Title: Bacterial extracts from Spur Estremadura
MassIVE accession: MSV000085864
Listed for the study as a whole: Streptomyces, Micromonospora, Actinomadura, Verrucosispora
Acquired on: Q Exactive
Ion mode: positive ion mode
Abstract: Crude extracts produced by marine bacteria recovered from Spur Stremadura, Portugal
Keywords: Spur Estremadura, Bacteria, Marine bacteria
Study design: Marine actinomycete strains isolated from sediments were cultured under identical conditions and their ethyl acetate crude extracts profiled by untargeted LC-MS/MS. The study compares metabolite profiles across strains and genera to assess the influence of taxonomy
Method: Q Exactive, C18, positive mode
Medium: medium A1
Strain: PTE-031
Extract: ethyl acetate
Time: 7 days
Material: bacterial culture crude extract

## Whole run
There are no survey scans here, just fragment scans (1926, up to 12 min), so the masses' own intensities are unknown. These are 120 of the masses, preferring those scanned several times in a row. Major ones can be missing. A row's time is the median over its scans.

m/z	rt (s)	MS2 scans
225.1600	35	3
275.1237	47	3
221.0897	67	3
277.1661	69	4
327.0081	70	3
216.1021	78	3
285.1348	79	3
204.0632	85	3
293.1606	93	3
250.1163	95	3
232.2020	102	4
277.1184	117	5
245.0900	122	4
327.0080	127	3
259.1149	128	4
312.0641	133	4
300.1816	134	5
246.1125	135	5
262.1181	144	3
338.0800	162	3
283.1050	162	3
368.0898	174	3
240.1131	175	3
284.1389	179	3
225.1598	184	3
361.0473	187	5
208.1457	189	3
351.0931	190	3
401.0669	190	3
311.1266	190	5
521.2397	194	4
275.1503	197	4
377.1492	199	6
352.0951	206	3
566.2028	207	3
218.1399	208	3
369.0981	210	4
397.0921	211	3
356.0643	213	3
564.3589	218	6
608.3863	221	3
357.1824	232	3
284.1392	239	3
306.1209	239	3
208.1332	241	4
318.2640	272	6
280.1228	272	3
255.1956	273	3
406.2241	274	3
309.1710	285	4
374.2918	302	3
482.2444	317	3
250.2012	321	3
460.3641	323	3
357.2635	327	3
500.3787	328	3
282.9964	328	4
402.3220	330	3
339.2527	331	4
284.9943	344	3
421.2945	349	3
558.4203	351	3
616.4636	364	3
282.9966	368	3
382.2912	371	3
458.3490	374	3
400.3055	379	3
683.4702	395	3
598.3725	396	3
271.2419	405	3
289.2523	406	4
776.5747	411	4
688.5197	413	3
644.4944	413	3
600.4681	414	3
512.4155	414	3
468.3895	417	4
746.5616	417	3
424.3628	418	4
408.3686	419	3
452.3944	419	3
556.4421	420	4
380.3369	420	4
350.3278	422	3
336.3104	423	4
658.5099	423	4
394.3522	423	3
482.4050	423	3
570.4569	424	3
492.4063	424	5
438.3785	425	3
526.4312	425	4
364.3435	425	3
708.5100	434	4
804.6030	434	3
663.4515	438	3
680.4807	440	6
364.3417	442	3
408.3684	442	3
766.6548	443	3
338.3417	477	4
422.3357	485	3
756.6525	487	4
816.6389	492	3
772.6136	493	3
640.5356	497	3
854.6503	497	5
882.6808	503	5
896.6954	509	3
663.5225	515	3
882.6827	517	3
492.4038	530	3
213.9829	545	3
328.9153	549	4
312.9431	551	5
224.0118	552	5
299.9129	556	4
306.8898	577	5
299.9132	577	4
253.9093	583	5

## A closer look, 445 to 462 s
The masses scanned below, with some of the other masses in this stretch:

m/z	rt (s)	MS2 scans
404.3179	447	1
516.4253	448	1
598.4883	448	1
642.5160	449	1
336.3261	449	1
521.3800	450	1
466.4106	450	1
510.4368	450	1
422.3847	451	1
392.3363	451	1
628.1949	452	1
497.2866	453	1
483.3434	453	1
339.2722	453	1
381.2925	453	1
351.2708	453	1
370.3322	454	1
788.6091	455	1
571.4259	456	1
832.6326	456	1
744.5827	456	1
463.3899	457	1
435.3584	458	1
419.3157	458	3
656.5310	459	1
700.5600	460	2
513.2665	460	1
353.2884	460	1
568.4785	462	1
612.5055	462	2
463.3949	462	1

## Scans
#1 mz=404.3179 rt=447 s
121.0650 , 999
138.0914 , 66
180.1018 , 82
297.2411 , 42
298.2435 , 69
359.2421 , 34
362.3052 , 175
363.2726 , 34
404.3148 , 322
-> Ion C25H42NO3+, likely [M+H]+ of C25H41NO3; structure open. (p = 0.90).
Assigned peaks: m/z 404.3148 C25H42NO3+ (precursor) | m/z 362.3052 C23H40NO2+ (C2H2O lost) | m/z 297.2411 C18H33O3+ | m/z 180.1018 C10H14NO2+ | m/z 138.0914 C8H12NO+ | m/z 121.0650 C8H9O+

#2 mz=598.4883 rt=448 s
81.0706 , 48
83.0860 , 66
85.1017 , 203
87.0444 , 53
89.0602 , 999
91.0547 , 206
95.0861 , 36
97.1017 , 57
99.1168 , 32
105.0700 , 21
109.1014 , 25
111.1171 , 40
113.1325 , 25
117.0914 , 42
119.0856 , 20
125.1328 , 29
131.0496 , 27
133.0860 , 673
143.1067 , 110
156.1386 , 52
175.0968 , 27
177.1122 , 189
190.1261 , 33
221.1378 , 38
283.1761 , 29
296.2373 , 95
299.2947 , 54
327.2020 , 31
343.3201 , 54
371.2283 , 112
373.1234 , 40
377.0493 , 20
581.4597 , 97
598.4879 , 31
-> Composition C31H68NO9+; not identified further. (p = 1.00). Class: Organooxygen compounds.
Assigned peaks: m/z 598.4879 C31H68NO9+ (precursor) | m/z 581.4597 C31H65O9+ (NH3 lost) | m/z 371.2283 C16H35O9+ | m/z 299.2947 C19H39O2+ | m/z 296.2373 C21H30N+ | m/z 156.1386 C9H18NO+ | m/z 143.1067 C8H15O2+ | m/z 117.0914 C6H13O2+ | m/z 111.1171 C8H15+ | m/z 97.1017 C7H13+ | m/z 91.0547 C7H7+ | m/z 87.0444 C4H7O2+ | m/z 85.1017 C6H13+ | m/z 83.0860 C6H11+ | m/z 81.0706 C6H9+

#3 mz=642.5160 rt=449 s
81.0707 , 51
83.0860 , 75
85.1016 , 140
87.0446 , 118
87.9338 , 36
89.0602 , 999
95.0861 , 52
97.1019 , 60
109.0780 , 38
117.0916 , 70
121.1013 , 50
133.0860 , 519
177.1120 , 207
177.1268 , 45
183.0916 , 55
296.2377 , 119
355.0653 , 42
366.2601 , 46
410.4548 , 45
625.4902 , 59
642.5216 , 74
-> Tentative composition C33H72NO10+. The call may need more than this one scan. (p = 0.51).
Assigned peaks: m/z 642.5216 C33H72NO10+ (precursor) | m/z 625.4902 C33H69O10+ (NH3 lost) | m/z 296.2377 C21H30N+ | m/z 177.1268 C12H17O+ | m/z 177.1120 C8H17O4+ | m/z 133.0860 C6H13O3+ | m/z 121.1013 C9H13+ | m/z 117.0916 C6H13O2+ | m/z 97.1019 C7H13+ | m/z 95.0861 C7H11+ | m/z 89.0602 C4H9O2+ | m/z 87.0446 C4H7O2+ | m/z 85.1016 C6H13+ | m/z 83.0860 C6H11+ | m/z 81.0707 C6H9+
Structure candidates for C33H68O10 [M+NH4]+, most likely first: CCCCCCCCCCCCCCCOCCOCCOCCOCCOCCOCCOCCOCCOCCO (0.21) | something else (0.79)

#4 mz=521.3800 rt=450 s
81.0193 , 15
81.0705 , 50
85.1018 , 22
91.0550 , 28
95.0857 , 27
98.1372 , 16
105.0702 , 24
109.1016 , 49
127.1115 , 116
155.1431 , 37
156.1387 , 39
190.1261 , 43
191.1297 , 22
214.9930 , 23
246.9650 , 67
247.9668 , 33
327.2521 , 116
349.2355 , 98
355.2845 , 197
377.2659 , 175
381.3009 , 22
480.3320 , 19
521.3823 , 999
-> Ion C29H54NaO6+, likely [M+Na]+ of C29H54O6; structure open. (p = 0.93). Class: Glycerolipids.
Assigned peaks: m/z 521.3823 C29H54NaO6+ (precursor) | m/z 381.3009 C23H41O4+ | m/z 377.2659 C21H38NaO4+ | m/z 355.2845 C21H39O4+ | m/z 349.2355 C19H34NaO4+ | m/z 155.1431 C10H19O+ | m/z 127.1115 C8H15O+ | m/z 109.1016 C8H13+ | m/z 105.0702 C8H9+ | m/z 95.0857 C7H11+ | m/z 91.0550 C7H7+ | m/z 85.1018 C6H13+ | m/z 81.0705 C6H9+

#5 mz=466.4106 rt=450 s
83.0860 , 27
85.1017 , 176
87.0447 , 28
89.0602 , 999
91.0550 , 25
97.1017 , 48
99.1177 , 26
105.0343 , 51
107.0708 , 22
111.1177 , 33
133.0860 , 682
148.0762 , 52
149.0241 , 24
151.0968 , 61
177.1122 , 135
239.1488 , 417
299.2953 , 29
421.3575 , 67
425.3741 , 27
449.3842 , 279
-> [M+NH4]+ of C25H52O6; a weak lead is CCCCCCCCCCCCCCCOCCOCCOCCOCCOCCO or something close to it. (p = 0.53). Class: Organooxygen compounds.
Assigned peaks: m/z 449.3842 C25H53O6+ (NH3 lost) | m/z 239.1488 C10H23O6+ | m/z 151.0968 C6H15O4+ | m/z 105.0343 C7H5O+ | m/z 97.1017 C7H13+ | m/z 85.1017 C6H13+

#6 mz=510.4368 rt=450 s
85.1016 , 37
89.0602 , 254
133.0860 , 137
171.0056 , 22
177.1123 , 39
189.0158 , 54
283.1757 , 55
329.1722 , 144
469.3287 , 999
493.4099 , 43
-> Tentative composition C27H60NO7+. The call may need more than this one scan. Much of the strong signal is not assigned to this ion.

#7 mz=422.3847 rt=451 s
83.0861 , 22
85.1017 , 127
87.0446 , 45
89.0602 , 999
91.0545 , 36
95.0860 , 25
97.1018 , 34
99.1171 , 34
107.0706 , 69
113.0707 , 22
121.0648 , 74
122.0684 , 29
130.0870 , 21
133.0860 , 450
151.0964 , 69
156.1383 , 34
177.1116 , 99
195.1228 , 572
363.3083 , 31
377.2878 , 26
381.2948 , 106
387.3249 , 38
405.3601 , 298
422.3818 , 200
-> [M+NH4]+ of C23H48O5; a weak lead is 2-[2-[2-(2-pentadecoxyethoxy)ethoxy]ethoxy]ethanol, CCCCCCCCCCCCCCCOCCOCCOCCOCCO or something close to it. (p = 0.50). Class: Organooxygen compounds.
Assigned peaks: m/z 422.3818 C23H52NO5+ (precursor) | m/z 405.3601 C23H49O5+ (NH3 lost) | m/z 195.1228 C8H19O5+ | m/z 151.0964 C6H15O4+ | m/z 121.0648 C8H9O+ | m/z 107.0706 C4H11O3+ | m/z 87.0446 C4H7O2+ | m/z 85.1017 C6H13+

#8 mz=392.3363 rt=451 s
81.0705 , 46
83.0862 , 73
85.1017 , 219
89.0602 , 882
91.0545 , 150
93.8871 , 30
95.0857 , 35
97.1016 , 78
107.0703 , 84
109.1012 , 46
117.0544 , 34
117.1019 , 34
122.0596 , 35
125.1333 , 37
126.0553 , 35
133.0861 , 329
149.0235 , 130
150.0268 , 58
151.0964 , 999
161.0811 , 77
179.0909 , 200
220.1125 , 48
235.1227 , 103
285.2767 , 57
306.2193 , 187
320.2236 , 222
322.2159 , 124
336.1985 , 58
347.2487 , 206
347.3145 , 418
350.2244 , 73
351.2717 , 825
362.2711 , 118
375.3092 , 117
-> Tentative composition C21H46NO5+. (p = 0.57).
Assigned peaks: m/z 375.3092 C21H43O5+ (NH3 lost) | m/z 347.3145 C20H43O4+ (CH3NO lost) | m/z 179.0909 C7H15O5+ | m/z 161.0811 C7H13O4+ | m/z 151.0964 C6H15O4+ | m/z 109.1012 C8H13+ | m/z 107.0703 C4H11O3+ | m/z 97.1016 C7H13+ | m/z 91.0545 C7H7+ | m/z 85.1017 C6H13+ | m/z 83.0862 C6H11+ | m/z 81.0705 C6H9+

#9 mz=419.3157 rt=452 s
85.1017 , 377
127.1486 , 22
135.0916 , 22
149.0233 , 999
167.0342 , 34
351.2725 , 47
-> Ion C26H43O4+, likely [M+H]+ of C26H42O4; structure open. (p = 0.98). Class: Benzene and substituted derivatives.
Assigned peaks: m/z 149.0233 C8H5O3+ | m/z 85.1017 C6H13+

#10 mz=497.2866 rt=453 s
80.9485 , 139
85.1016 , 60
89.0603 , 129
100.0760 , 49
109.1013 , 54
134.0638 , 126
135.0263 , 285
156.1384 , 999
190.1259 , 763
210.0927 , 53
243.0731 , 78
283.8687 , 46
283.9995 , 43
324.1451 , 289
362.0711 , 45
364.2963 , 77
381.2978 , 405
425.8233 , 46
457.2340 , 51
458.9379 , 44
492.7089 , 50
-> Tentative composition C28H42NaO6+. This ion alone may not settle the call. Much of the strong signal is not assigned to this ion.

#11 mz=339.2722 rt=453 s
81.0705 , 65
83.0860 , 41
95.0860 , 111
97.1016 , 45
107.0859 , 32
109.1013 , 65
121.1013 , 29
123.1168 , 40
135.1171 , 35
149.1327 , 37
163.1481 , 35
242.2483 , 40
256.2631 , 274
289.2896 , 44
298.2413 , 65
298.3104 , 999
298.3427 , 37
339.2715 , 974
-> By mass alone: 109.1013 C8H13+, 95.0860 C7H11+, 81.0705 C6H9+.

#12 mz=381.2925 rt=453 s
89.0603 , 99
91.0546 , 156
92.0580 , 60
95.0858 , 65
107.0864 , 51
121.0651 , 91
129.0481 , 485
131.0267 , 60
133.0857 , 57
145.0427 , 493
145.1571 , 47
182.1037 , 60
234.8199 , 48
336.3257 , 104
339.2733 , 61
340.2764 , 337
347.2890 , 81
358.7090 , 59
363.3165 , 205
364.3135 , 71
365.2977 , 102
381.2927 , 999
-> By mass alone: 121.0651 C8H9O+, 107.0864 C8H11+, 95.0858 C7H11+, 91.0546 C7H7+, 89.0603 C4H9O2+.

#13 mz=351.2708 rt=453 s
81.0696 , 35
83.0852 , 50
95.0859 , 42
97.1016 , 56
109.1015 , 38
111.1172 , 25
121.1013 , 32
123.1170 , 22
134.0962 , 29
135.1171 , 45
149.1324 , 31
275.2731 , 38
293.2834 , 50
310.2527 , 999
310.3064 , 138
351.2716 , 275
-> By mass alone: 97.1016 C7H13+, 83.0852 C6H11+.

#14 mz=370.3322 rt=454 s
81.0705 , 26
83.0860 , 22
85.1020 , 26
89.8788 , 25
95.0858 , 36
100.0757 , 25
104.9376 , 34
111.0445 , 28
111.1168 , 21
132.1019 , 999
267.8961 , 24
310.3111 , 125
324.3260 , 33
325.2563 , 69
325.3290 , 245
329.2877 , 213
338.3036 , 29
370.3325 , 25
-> Composition C22H44NO3+; not identified further. (p = 1.00).
Assigned peaks: m/z 370.3325 C22H44NO3+ (precursor) | m/z 310.3111 C20H40NO+ (C2H4O2 lost) | m/z 132.1019 C6H14NO2+

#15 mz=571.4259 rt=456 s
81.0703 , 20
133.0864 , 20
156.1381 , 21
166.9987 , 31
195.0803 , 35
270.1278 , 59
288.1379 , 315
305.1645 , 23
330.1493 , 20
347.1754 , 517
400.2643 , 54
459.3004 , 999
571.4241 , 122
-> Formula candidates: C38H55N2O2+, score 0.35.

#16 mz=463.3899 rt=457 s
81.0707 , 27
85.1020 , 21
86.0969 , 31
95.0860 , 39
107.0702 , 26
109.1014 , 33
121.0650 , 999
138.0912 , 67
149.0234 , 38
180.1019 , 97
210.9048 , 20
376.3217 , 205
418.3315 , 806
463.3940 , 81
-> Tentative composition C28H51N2O3+. (p = 0.77).
Assigned peaks: m/z 463.3940 C28H51N2O3+ (precursor) | m/z 418.3315 C26H44NO3+ (C2H7N lost) | m/z 376.3217 C24H42NO2+ (C4H9NO lost) | m/z 180.1019 C10H14NO2+ | m/z 138.0912 C8H12NO+ | m/z 121.0650 C8H9O+

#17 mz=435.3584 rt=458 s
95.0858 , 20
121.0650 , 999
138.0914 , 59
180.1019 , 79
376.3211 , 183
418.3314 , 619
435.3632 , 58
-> Composition C26H47N2O3+; not identified further. (p = 1.00).
Assigned peaks: m/z 435.3632 C26H47N2O3+ (precursor) | m/z 418.3314 C26H44NO3+ (NH3 lost) | m/z 376.3211 C24H42NO2+ (C2H5NO lost) | m/z 180.1019 C10H14NO2+ | m/z 138.0914 C8H12NO+ | m/z 121.0650 C8H9O+

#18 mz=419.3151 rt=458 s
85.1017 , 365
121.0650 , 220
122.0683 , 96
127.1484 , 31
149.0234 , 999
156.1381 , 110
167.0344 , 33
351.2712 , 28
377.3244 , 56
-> Ion C26H43O4+, likely [M+H]+ of C26H42O4; structure open. (p = 0.95). Class: Benzene and substituted derivatives.
Assigned peaks: m/z 149.0234 C8H5O3+ | m/z 121.0650 C8H9O+ | m/z 85.1017 C6H13+

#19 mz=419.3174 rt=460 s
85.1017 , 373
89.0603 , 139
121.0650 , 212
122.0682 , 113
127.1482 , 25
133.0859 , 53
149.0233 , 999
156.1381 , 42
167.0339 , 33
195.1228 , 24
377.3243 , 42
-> Ion C26H43O4+, likely [M+H]+ of C26H42O4; structure open. (p = 0.95). Class: Benzene and substituted derivatives.
Assigned peaks: m/z 149.0233 C8H5O3+ | m/z 121.0650 C8H9O+ | m/z 85.1017 C6H13+

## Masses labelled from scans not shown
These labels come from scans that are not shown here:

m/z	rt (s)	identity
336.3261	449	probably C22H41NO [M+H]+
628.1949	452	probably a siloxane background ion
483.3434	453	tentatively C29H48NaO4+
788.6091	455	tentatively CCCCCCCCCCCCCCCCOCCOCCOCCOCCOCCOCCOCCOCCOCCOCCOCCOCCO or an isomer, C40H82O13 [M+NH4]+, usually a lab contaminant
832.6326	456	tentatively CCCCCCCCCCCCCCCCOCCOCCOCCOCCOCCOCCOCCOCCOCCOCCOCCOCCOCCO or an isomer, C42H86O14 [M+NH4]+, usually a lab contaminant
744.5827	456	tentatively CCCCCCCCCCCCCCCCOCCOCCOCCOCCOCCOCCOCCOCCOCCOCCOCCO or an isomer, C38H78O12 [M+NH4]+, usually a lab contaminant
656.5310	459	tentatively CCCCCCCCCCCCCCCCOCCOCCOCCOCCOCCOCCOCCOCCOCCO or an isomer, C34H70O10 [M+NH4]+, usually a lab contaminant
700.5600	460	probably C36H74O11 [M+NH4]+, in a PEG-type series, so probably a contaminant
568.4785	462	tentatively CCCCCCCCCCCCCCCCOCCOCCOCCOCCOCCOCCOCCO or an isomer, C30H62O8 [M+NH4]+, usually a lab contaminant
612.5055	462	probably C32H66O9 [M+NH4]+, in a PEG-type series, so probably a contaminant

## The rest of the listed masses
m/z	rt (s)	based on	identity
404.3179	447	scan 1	probably C25H41NO3 [M+H]+
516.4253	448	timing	probably [M+NH4]+ of the molecule that gives 521.3800 (C29H54O6)
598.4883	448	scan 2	C31H68NO9+
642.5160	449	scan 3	tentatively C33H72NO10+
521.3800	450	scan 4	probably C29H54O6 [M+Na]+
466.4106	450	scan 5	tentatively CCCCCCCCCCCCCCCOCCOCCOCCOCCOCCO or an isomer, C25H52O6 [M+NH4]+, usually a lab contaminant
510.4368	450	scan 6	tentatively C27H60NO7+ (the spectrum may be mixed)
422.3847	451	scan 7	tentatively 2-[2-[2-(2-pentadecoxyethoxy)ethoxy]ethoxy]ethanol or an isomer, C23H48O5 [M+NH4]+, usually a lab contaminant
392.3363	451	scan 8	tentatively C21H46NO5+
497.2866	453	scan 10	tentatively C28H42NaO6+ (the spectrum may be mixed)
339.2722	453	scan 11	unassigned
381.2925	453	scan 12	unassigned
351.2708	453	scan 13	unassigned
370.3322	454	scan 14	C22H44NO3+
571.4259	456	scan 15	unassigned
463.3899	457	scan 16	tentatively C28H51N2O3+
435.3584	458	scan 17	C26H47N2O3+
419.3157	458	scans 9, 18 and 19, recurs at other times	probably C26H42O4 [M+H]+ (perhaps background, or a peak's tail)
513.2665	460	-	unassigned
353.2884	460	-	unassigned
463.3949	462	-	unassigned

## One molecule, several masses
- At 450 s, 2 masses probably come from one molecule, C29H54O6: 521.3800 [M+Na]+ and 516.4253 [M+NH4]+.